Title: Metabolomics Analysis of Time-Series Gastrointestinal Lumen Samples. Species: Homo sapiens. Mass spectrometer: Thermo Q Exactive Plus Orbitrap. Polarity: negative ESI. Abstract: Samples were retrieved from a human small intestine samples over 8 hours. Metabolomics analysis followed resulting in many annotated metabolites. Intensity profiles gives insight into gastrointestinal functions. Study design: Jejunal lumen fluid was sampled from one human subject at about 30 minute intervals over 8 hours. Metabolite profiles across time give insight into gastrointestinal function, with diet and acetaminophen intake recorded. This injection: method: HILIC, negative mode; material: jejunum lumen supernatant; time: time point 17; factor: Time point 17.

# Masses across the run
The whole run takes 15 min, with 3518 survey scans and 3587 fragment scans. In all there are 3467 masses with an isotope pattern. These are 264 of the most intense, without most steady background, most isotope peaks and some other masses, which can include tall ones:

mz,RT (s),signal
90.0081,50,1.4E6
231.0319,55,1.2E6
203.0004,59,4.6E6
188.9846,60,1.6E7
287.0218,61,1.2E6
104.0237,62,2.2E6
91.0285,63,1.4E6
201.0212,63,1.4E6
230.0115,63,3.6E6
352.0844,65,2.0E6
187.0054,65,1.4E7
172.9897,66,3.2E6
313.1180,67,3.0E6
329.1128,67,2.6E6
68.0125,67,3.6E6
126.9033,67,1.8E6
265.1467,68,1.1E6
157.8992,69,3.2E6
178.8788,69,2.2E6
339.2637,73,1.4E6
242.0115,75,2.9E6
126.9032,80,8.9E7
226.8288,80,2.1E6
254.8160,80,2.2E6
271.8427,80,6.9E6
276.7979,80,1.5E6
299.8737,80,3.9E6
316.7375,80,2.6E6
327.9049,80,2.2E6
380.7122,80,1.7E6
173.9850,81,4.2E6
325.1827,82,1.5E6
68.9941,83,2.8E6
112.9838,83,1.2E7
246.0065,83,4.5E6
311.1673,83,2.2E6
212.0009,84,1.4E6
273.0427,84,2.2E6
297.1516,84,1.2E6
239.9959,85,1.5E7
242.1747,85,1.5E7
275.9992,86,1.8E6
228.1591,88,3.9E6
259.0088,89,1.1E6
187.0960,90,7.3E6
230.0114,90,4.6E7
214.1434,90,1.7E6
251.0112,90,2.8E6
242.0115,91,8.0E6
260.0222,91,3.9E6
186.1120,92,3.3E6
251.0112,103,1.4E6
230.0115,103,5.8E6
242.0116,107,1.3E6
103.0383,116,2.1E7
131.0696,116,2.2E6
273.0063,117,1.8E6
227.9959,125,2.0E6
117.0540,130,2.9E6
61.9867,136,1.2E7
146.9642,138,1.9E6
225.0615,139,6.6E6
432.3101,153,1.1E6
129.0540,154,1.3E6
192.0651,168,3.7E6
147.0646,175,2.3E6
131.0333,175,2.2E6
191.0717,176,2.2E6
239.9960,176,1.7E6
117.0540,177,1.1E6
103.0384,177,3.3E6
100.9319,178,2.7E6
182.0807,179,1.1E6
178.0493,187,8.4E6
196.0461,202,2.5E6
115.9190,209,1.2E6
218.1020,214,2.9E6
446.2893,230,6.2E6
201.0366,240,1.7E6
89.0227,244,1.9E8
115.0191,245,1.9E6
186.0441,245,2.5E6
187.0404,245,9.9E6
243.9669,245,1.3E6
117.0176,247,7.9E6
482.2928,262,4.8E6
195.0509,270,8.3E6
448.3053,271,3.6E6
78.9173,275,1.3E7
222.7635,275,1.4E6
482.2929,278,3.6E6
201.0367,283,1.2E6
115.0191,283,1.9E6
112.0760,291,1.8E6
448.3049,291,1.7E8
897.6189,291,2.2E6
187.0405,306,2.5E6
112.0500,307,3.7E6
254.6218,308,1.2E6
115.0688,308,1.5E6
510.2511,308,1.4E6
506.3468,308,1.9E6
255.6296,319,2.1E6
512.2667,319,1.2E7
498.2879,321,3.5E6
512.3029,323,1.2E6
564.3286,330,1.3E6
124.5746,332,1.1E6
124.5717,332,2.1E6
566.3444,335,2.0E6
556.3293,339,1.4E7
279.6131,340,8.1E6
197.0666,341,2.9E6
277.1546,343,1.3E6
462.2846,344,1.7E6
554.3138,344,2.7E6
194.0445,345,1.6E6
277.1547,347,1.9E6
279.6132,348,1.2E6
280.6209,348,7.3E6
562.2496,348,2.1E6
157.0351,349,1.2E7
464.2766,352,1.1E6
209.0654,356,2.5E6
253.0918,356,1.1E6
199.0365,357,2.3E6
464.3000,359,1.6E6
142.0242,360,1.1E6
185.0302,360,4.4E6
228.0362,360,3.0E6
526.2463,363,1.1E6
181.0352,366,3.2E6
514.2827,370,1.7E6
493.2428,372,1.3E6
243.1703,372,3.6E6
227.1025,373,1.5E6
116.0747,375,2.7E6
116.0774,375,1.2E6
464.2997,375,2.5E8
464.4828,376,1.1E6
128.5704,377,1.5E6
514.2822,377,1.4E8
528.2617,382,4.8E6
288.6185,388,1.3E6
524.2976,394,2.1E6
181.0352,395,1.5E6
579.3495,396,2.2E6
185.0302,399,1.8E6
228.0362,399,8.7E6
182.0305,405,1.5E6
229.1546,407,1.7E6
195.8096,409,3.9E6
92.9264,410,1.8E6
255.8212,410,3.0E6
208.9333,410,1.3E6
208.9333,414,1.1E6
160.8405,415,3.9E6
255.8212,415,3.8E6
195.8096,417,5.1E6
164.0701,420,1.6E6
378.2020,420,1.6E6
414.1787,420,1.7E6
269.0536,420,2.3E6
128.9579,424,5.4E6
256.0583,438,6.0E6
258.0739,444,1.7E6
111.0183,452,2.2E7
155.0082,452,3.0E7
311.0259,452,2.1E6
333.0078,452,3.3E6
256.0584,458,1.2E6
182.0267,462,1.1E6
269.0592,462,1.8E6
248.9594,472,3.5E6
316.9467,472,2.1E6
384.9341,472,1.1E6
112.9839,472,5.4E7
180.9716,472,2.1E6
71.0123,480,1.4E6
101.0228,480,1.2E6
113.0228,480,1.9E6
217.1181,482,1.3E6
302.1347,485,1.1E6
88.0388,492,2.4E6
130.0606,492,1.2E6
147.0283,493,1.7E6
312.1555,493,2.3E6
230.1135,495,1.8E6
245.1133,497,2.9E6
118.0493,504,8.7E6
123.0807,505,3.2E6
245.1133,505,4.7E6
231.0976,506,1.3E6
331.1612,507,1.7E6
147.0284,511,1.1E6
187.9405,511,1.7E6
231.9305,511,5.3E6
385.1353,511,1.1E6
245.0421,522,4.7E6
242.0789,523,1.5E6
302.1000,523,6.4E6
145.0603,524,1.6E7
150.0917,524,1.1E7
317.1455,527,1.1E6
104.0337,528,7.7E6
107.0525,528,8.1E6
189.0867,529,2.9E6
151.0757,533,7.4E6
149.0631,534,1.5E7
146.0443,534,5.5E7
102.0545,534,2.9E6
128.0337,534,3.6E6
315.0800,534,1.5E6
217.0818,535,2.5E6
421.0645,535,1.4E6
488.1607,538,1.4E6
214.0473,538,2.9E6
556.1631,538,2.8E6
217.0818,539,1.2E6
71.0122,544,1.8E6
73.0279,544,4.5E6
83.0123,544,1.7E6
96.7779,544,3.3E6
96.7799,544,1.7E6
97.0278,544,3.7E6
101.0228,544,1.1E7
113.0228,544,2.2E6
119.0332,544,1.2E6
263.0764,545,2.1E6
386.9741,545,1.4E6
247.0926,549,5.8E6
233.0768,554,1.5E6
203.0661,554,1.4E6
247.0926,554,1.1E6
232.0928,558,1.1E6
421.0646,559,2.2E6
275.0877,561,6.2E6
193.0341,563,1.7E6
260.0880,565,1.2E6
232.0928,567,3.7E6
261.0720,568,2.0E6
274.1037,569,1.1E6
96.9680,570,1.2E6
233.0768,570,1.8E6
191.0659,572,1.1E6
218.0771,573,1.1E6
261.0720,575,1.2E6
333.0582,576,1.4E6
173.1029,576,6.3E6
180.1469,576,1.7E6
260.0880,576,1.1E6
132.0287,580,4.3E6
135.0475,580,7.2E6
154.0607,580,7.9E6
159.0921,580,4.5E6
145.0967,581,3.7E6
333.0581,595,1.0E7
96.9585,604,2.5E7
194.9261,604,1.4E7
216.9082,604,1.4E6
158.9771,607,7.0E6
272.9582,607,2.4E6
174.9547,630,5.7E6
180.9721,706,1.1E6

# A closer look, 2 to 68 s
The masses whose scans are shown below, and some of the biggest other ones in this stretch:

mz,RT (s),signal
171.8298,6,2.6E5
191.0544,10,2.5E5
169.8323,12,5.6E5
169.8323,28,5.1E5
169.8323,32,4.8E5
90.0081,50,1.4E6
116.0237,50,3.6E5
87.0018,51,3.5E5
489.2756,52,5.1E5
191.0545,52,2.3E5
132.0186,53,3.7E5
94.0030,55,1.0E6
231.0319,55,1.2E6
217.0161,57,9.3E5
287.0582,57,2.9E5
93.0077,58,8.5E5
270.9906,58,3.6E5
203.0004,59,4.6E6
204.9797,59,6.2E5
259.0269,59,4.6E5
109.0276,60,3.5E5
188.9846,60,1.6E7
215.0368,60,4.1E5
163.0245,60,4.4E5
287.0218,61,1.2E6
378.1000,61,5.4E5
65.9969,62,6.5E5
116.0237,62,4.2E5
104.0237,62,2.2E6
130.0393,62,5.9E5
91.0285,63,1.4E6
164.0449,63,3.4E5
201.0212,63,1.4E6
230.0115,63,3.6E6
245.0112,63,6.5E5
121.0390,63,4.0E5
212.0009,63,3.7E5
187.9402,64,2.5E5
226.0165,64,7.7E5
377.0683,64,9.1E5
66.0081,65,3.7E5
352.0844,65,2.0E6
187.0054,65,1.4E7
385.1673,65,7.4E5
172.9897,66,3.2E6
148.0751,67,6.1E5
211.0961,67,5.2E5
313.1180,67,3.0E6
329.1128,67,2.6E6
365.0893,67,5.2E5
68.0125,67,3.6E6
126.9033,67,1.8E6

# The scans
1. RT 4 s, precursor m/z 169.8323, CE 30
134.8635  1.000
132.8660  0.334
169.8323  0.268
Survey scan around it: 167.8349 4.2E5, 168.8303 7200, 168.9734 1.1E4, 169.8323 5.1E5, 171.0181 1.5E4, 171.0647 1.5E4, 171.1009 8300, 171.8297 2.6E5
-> Reads as inorganic or metal-containing ion. This scan alone may not settle the call.

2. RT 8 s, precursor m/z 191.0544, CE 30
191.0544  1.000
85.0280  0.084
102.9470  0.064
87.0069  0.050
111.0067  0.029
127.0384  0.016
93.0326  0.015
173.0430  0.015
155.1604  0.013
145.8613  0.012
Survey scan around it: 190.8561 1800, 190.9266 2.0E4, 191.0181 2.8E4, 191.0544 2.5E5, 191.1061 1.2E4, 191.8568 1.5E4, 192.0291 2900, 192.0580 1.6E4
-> Likely Quinic acid, O=C(O)C1(O)CC(O)C(O)C(O)C1 (C7H12O6, [M-H]-). Likely class: Organooxygen compounds.
Structure candidates for C7H12O6 [M-H]-, most likely first: Quinic acid, O=C(O)C1(O)CC(O)C(O)C(O)C1 (0.86) | something else (0.14)
Fragment ions: 85.0280: C4H5O2- | 87.0069: C3H3O3- | 93.0326: C6H5O- | 111.0067: C5H3O3- | 127.0384: C6H7O3- (CH2O2 + H2O lost) | 173.0430: C7H9O5- (H2O lost) | 191.0544: C7H11O6- precursor

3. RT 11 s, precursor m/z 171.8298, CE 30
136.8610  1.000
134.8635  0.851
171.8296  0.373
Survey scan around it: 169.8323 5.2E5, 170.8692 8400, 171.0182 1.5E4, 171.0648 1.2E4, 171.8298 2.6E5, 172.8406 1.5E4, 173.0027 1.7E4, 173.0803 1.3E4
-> Reads as inorganic or metal-containing ion. This scan alone may not settle the call.

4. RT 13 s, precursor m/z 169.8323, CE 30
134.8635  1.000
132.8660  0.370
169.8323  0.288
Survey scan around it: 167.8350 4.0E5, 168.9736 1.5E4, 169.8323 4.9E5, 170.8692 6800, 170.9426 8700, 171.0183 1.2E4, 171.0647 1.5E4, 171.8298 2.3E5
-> Reads as inorganic or metal-containing ion. This scan alone may not settle the call.

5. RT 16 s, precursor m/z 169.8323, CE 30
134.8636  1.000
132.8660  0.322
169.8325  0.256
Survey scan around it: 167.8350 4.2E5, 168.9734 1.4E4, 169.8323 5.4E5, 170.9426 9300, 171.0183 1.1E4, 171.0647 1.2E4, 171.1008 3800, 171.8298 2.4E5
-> Reads as inorganic or metal-containing ion. This scan alone may not settle the call.

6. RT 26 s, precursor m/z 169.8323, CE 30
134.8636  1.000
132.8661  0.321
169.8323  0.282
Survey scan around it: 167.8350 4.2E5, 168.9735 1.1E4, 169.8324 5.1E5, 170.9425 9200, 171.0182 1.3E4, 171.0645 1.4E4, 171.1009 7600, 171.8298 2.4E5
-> Reads as inorganic or metal-containing ion. This scan alone may not settle the call.

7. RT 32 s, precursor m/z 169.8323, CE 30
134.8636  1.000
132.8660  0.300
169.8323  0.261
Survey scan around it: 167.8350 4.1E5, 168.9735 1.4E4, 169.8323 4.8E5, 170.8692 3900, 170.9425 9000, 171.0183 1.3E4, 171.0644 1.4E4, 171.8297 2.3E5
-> Reads as inorganic or metal-containing ion. This scan alone may not settle the call.

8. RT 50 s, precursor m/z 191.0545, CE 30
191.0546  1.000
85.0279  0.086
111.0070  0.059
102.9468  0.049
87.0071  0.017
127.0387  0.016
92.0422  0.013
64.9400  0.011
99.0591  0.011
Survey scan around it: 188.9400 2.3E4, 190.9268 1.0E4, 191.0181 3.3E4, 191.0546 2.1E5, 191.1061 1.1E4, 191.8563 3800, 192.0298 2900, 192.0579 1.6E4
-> The ion is C7H11O6-. Likely class: Organooxygen compounds.
Fragment ions: 85.0279: C4H5O2- | 87.0071: C3H3O3- | 111.0070: C5H3O3- | 127.0387: C6H7O3- (CH2O2 + H2O lost) | 191.0546: C7H11O6- precursor

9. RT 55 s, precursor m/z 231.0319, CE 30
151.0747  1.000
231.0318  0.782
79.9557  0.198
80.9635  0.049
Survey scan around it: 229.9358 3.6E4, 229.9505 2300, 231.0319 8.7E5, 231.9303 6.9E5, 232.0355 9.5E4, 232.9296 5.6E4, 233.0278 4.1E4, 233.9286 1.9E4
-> Ion C9H11O5S-, likely [M-H]- of C9H12O5S; structure open.
Fragment ions: 80.9635: HO3S- | 151.0747: C9H11O2- (SO3 lost) | 231.0318: C9H11O5S- precursor

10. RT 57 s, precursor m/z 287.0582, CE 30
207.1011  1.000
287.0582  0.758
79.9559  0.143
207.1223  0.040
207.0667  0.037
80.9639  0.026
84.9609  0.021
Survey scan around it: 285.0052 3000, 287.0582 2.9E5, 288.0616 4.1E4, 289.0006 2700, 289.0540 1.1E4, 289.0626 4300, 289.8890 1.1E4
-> Ion C12H15O6S-, likely [M-H]- of C12H16O6S; structure open.
Structure candidates for C12H16O6S [M-H]-, most likely first: 3-(5-propoxy-2-sulfophenyl)propanoic acid, CCCOc1ccc(S(=O)(=O)O)c(CCC(=O)O)c1 (0.09) | [(4R)-4-phenylmethoxyoxan-3-yl] hydrogen sulfate, O=S(=O)(O)OC1COCCC1OCc1ccccc1 (0.05) | something else (0.86)
Fragment ions: 207.1011: C12H15O3- (SO3 lost) | 287.0582: C12H15O6S- precursor

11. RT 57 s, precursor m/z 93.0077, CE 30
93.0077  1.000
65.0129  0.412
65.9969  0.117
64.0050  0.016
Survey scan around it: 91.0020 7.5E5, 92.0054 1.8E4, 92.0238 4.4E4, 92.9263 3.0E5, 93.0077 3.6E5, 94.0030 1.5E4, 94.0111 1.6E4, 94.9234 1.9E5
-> Mass differences fit HCN to 65.9969, CO to 65.0129.

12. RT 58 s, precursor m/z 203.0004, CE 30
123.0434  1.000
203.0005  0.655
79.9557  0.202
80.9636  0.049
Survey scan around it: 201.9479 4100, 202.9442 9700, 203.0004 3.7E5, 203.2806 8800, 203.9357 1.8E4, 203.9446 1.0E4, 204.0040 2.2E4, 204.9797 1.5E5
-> Ion C7H7O5S-, likely [M-H]- of C7H8O5S; structure open. Likely class: Organic sulfuric acids and derivatives.
Fragment ions: 80.9636: HO3S- | 123.0434: C7H7O2- (SO3 lost) | 203.0005: C7H7O5S- precursor

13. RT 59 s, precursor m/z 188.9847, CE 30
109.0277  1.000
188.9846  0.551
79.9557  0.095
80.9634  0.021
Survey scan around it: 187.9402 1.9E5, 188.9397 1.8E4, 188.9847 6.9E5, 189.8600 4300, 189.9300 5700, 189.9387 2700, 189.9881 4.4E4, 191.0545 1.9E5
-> Ion C6H5O5S-, likely [M-H]- of C6H6O5S; structure open.
Structure candidates for C6H6O5S [M-H]-, most likely first: Pyrocatechol sulfate, O=S(=O)(O)Oc1ccccc1O (0.33) | Quinol sulfate, O=S(=O)(O)Oc1ccc(O)cc1 (0.05) | something else (0.62)
Fragment ions: 109.0277: C6H5O2- (SO3 lost) | 188.9846: C6H5O5S- precursor

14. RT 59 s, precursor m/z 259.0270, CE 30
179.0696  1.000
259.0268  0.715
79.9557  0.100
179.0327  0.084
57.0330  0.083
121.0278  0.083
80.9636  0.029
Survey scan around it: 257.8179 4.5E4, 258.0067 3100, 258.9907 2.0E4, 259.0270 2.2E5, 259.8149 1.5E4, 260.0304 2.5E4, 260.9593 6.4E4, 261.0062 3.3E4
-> Ion C10H11O6S-, likely [M-H]- of C10H12O6S; structure open.
Structure candidates for C10H12O6S [M-H]-, most likely first: CC(=O)CCc1ccc(O)c(OS(=O)(=O)O)c1 (in silico) (0.13) | CC(=O)CCc1ccc(OS(=O)(=O)O)c(O)c1 (in silico) (0.10) | something else (0.77)
Fragment ions: 57.0330: C3H5O- | 121.0278: C7H5O2- | 179.0327: C9H7O4- (CH4O2S lost) | 179.0696: C10H11O3- (SO3 lost) | 259.0268: C10H11O6S- precursor

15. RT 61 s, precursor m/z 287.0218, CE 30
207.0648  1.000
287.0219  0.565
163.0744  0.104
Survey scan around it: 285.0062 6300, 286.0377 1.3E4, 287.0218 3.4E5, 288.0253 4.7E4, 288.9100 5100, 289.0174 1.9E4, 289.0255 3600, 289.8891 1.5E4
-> Ion C11H11O7S-, likely [M-H]- of C11H12O7S; structure open.
Structure candidates for C11H12O7S [M-H]-, most likely first: O=C1CCC(Cc2ccc(OS(=O)(=O)O)c(O)c2)O1 (0.22) | O=C1CCC(Cc2ccc(O)c(OS(=O)(=O)O)c2)O1 (0.12) | something else (0.66)
Fragment ions: 163.0744: C10H11O2- | 207.0648: C11H11O4- (SO3 lost) | 287.0219: C11H11O7S- precursor

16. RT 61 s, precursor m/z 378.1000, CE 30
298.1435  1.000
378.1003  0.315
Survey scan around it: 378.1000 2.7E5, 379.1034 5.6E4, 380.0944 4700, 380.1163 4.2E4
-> Ion formula probably C18H20NO6S-. This scan alone may not settle the call.
Fragment ions: 298.1435: C18H20NO3- (SO3 lost) | 378.1003: C18H20NO6S- precursor

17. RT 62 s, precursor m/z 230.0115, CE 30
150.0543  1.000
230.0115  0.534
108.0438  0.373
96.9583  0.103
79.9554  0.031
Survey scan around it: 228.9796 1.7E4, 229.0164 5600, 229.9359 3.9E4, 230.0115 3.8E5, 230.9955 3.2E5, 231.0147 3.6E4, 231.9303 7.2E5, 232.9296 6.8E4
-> Ion C8H8NO5S-, likely [M-H]- of C8H9NO5S; structure open.
Structure candidates for C8H9NO5S [M-H]-, most likely first: (3-acetamidophenyl) hydrogen sulfate, CC(=O)Nc1cccc(OS(=O)(=O)O)c1 (0.10) | Captan SO3, O=C1N=C(OS(=O)(=O)O)C2CC=CCC12 (0.06) | NC(=O)Cc1cccc(OS(=O)(=O)O)c1 (in silico) (0.05) | something else (0.79)
Fragment ions: 96.9583: HO4S- | 108.0438: C6H6NO- | 150.0543: C8H8NO2- (SO3 lost) | 230.0115: C8H8NO5S- precursor

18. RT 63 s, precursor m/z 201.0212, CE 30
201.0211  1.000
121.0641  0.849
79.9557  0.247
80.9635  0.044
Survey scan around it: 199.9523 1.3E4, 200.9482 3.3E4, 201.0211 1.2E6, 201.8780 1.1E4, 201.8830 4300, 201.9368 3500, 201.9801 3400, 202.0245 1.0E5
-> Ion C8H9O4S-, likely [M-H]- of C8H10O4S; structure open. Likely class: Organic sulfuric acids and derivatives.
Structure candidates for C8H10O4S [M-H]-, most likely first: 4-ethylphenyl hydrogen sulfate, CCc1ccc(OS(=O)(=O)O)cc1 (0.20) | 3-ethylphenyl sulfate, CCc1cccc(OS(=O)(=O)O)c1 (0.05) | 2,5-dimethylphenyl hydrogen sulfate, Cc1ccc(C)c(OS(=O)(=O)O)c1 (0.03) | something else (0.72)
Fragment ions: 80.9635: HO3S- | 121.0641: C8H9O- (SO3 lost) | 201.0211: C8H9O4S- precursor

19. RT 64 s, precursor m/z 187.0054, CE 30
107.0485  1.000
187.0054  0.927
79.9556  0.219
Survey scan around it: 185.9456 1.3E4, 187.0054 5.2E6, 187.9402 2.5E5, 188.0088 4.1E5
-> Ion C7H7O4S-, likely [M-H]- of C7H8O4S; structure open.
Structure candidates for C7H8O4S [M-H]-, most likely first: p-Cresol sulfate, Cc1ccc(OS(=O)(=O)O)cc1 (0.32) | o-cresol sulfate, Cc1ccccc1OS(=O)(=O)O (0.12) | 4-methyl-5-oxocyclohexa-1,3-diene-1-sulfonic acid, CC1=CC=C(S(=O)(=O)O)CC1=O (0.08) | something else (0.48)
Fragment ions: 107.0485: C7H7O- (SO3 lost) | 187.0054: C7H7O4S- precursor

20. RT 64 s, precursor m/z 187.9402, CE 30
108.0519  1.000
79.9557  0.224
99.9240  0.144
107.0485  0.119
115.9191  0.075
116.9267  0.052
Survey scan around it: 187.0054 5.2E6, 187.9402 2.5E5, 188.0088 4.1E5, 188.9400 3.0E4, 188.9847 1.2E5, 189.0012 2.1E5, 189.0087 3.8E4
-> Reads as inorganic or metal-containing ion. The spectrum may be mixed.

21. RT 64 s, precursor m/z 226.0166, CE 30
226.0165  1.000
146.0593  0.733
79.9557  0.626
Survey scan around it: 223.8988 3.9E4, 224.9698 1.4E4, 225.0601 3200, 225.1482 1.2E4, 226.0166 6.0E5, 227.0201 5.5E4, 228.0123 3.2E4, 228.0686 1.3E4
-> Ion C9H8NO4S-, likely [M-H]- of C9H9NO4S; structure open. Likely class: Organic sulfuric acids and derivatives.
Structure candidates for C9H9NO4S [M-H]-, most likely first: Cc1cc(C)c(C#N)c(OS(=O)(=O)O)c1 (in silico) (0.09) | phenyl(prop-2-enoyl)sulfamic acid, C=CC(=O)N(c1ccccc1)S(=O)(=O)O (0.09) | (6-methyl-1H-indol-3-yl) hydrogen sulfate, Cc1ccc2c(OS(=O)(=O)O)c[nH]c2c1 (0.03) | something else (0.79)
Fragment ions: 146.0593: C9H8NO- (SO3 lost) | 226.0165: C9H8NO4S- precursor

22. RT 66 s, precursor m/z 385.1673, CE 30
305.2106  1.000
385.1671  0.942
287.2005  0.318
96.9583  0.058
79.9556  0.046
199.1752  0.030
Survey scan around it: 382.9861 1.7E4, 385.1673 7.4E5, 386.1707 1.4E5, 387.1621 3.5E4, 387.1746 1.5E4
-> Tentative formulas, best first: C19H29O6S-, score 0.63. Top candidate: [M-H]- of C19H30O6S. Under C19H29O6S-: fragments: 305.2106 C19H29O3-, 287.2005 C19H27O2-, 96.9583 HO4S-. Mass differences fit SO3 to 305.2106.

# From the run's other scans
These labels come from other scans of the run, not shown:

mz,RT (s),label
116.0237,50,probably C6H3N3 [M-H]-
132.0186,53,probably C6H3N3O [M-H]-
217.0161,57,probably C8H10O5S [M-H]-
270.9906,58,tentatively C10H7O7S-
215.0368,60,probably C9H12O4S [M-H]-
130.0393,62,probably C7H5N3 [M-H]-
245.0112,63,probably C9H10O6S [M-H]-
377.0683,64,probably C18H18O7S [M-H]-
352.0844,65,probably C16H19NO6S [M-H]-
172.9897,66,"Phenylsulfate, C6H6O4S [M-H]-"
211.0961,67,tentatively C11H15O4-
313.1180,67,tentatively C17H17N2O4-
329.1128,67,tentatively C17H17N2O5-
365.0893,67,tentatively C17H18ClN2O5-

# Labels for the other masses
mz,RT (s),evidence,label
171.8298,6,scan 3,probably an inorganic or metal-containing ion
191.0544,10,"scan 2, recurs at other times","likely Quinic acid, C7H12O6 [M-H]- (perhaps background, or a peak's tail)"
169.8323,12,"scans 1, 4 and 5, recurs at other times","probably an inorganic or metal-containing ion (perhaps background, or a peak's tail)"
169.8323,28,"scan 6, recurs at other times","probably an inorganic or metal-containing ion (perhaps background, or a peak's tail)"
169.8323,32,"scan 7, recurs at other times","probably an inorganic or metal-containing ion (perhaps background, or a peak's tail)"
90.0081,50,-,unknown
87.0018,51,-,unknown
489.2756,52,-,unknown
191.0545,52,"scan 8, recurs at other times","C7H11O6- (perhaps background, or a peak's tail)"
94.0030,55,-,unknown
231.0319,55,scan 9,probably C9H12O5S [M-H]-
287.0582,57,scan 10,probably C12H16O6S [M-H]-
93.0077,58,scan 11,unknown
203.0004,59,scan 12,probably C7H8O5S [M-H]-
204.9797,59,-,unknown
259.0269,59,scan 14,probably C10H12O6S [M-H]-
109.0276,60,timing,probably an in-source fragment of the molecule that gives 188.9846 (C6H6O5S)
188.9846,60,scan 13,probably C6H6O5S [M-H]-
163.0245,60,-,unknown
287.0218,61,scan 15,probably C11H12O7S [M-H]-
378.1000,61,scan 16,tentatively C18H20NO6S-
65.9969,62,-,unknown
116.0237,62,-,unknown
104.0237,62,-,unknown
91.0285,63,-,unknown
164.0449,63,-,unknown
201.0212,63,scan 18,probably C8H10O4S [M-H]-
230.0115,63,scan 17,probably C8H9NO5S [M-H]-
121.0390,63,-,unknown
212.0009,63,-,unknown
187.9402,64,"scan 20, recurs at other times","probably an inorganic or metal-containing ion (perhaps background, or a peak's tail)"
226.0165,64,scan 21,probably C9H9NO4S [M-H]-
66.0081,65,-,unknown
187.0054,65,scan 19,probably C7H8O4S [M-H]-
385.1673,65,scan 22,unknown
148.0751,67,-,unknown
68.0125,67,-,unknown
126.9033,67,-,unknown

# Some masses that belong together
- At 60 s, 2 masses probably come from one molecule, C6H6O5S: 188.9846 [M-H]- and 109.0276 fragment.